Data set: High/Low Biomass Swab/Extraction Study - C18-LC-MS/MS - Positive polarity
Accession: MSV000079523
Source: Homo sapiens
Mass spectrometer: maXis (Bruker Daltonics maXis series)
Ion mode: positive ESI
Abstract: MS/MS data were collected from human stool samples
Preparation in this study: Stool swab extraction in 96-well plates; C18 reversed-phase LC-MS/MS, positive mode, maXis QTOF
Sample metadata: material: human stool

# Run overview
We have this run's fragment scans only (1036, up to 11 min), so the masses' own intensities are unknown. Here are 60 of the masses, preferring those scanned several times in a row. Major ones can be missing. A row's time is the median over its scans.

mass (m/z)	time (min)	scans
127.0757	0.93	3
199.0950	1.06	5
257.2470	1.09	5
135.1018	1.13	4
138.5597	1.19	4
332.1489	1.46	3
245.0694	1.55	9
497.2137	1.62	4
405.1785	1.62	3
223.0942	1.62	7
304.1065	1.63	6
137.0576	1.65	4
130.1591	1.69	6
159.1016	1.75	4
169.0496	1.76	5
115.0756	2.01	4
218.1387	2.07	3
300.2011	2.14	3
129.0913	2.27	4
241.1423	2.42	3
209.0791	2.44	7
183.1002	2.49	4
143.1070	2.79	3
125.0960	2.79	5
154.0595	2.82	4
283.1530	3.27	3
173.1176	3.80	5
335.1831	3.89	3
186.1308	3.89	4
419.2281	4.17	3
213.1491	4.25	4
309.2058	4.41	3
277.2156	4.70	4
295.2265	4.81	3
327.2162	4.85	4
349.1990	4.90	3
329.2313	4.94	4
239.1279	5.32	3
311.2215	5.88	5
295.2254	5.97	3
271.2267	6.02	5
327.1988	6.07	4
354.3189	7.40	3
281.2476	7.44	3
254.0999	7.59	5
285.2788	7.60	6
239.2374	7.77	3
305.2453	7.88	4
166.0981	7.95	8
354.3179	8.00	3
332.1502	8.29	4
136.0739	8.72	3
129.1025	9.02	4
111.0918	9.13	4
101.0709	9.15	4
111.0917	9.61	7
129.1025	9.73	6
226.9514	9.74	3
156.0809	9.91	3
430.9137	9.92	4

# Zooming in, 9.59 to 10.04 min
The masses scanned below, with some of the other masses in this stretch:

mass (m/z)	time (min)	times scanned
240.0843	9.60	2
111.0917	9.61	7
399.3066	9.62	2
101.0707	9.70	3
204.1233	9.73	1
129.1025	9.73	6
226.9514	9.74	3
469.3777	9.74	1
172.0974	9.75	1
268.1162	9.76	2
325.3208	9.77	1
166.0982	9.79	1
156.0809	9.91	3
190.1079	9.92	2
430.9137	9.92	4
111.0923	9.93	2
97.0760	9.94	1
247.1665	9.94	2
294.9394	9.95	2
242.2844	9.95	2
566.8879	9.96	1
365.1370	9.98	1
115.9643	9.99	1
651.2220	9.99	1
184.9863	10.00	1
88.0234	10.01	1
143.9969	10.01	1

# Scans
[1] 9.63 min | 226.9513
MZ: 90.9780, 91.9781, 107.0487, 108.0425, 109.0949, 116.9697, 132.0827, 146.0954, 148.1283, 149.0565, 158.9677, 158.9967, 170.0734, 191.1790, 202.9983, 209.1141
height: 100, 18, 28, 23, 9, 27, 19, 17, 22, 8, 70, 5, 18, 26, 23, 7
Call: Likely salt cluster ion. A better scan would help confirm this. Estimated probability 0.78.

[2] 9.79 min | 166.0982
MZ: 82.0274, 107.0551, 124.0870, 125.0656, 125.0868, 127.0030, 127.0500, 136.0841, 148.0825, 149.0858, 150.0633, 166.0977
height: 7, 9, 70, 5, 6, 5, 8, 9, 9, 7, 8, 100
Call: Ion formula probably C8H12N3O+. Estimated probability 0.52.
Fragment ions: m/z 166.0977 precursor | m/z 124.0870 C6H10N3+ | m/z 82.0274 C4H4NO+
Structure candidates for C8H11N3O [M+H]+, most likely first: 19% N-(4,6-dimethylpyrimidin-2-yl)acetamide, CC(=O)Nc1nc(C)cc(C)n1 | 81% not listed

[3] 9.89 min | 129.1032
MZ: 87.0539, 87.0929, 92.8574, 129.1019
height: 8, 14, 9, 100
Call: Ion C6H13N2O+, likely [M+H]+ of C6H12N2O; structure open. Estimated probability 0.83.
Fragment ions: m/z 129.1019 precursor | m/z 87.0929 C4H11N2+ | m/z 87.0539 C3H7N2O+
Structure candidates for C6H12N2O [M+H]+, most likely first: 11% 1-Acetylpiperazine, CC(=O)N1CCNCC1 | 9% 2-oxo-N'-propylpropanimidamide, CCCN=C(N)C(C)=O | 5% 2-propylpyrazolidin-3-one, CCCN1NCCC1=O | 75% not listed

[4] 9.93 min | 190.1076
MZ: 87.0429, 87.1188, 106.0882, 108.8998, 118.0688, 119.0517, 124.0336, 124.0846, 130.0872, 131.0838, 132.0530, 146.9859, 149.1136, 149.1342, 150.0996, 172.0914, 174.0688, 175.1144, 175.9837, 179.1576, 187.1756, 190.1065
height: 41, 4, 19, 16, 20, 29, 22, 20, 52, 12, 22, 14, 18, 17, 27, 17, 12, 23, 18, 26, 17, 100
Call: Ion formula probably C8H16NO4+.

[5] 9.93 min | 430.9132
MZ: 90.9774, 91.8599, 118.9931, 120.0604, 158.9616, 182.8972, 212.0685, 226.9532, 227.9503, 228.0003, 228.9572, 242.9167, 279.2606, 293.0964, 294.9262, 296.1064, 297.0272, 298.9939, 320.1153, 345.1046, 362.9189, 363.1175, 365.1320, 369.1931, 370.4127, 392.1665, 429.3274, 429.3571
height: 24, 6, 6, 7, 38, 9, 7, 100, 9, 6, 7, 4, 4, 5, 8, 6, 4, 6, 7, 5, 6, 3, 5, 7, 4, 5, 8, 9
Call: Likely salt cluster ion. A better scan would help confirm this. Estimated probability 0.62.

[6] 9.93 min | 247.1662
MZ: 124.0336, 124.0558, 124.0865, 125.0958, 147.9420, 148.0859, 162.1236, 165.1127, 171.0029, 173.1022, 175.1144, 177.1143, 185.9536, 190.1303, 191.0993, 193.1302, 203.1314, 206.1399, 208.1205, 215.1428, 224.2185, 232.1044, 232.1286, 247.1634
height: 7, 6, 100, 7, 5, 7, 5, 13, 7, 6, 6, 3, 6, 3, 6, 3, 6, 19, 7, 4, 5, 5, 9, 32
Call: Ion formula probably C11H23N2O4+. Some main peaks are unassigned, so the spectrum may be mixed.

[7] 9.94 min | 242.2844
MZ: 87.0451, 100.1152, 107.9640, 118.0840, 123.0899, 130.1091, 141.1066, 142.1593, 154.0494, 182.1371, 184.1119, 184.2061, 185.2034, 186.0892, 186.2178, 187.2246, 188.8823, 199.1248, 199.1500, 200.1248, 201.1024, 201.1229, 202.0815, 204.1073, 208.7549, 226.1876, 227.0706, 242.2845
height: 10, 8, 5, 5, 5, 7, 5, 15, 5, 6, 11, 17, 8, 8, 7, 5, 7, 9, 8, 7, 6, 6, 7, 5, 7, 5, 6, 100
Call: Ion formula C16H36N+; adduct and structure open.

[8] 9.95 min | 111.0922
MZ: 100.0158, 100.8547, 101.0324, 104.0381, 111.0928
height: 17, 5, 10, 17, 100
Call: Ion formula probably C6H11N2+. A better scan would help confirm this.

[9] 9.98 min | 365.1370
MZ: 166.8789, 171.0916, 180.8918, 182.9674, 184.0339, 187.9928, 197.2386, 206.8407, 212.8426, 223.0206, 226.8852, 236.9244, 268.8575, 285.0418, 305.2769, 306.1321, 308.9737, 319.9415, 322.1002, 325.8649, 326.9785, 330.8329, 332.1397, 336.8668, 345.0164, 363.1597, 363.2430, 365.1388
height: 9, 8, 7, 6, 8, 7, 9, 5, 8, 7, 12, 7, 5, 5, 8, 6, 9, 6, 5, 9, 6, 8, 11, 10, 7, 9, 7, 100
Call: Ion formula probably C20H22NaO5+. This ion alone may not settle the call.

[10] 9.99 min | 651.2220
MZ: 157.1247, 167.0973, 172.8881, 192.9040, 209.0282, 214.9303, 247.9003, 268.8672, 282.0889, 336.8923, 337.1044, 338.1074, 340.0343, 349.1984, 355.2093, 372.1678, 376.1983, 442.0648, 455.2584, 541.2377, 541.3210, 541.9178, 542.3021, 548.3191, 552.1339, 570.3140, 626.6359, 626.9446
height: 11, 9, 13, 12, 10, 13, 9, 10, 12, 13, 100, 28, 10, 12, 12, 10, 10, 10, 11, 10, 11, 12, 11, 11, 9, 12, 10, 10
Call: Ion formula probably C36H36NaO10+.

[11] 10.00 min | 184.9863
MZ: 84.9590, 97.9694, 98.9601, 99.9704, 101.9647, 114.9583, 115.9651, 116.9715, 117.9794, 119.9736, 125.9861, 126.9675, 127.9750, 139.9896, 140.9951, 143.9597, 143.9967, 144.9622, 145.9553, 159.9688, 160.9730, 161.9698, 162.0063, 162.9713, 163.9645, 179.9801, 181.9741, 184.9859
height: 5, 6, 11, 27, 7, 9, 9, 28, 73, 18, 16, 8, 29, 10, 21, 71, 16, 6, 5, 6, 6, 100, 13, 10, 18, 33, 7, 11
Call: Likely inorganic or metal-containing ion. Estimated probability 0.80.

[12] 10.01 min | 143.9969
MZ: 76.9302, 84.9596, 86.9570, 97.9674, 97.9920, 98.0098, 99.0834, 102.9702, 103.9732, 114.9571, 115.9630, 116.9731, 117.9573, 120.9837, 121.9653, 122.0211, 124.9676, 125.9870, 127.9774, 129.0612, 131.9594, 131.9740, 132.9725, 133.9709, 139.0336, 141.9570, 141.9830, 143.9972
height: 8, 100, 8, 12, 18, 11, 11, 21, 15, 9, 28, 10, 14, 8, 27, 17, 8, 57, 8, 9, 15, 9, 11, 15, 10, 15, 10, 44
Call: Mass differences fit H2O to 125.9870, CH2O2 to 97.9920. No formula scored well. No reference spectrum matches.

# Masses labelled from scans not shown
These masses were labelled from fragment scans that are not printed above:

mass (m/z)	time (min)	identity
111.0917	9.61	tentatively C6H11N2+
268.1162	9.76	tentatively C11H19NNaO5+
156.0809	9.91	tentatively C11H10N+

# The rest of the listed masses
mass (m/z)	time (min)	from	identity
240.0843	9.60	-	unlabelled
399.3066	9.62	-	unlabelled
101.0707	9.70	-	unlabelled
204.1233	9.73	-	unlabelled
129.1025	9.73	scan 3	probably C6H12N2O [M+H]+
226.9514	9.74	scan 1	probably a salt cluster ion
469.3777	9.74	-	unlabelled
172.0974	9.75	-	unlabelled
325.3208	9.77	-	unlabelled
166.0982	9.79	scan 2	tentatively C8H12N3O+
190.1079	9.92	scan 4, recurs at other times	tentatively C8H16NO4+ (perhaps background, or a peak's tail)
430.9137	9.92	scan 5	probably a salt cluster ion
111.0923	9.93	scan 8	tentatively C6H11N2+
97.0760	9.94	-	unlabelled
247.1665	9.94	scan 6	tentatively C11H23N2O4+ (the spectrum may be mixed)
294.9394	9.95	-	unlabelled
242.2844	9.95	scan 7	probably C16H36N+
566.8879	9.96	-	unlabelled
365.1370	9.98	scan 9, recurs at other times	tentatively C20H22NaO5+ (perhaps background, or a peak's tail)
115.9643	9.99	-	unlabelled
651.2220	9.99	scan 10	tentatively C36H36NaO10+
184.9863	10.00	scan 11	probably an inorganic or metal-containing ion
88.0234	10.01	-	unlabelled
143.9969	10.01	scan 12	unlabelled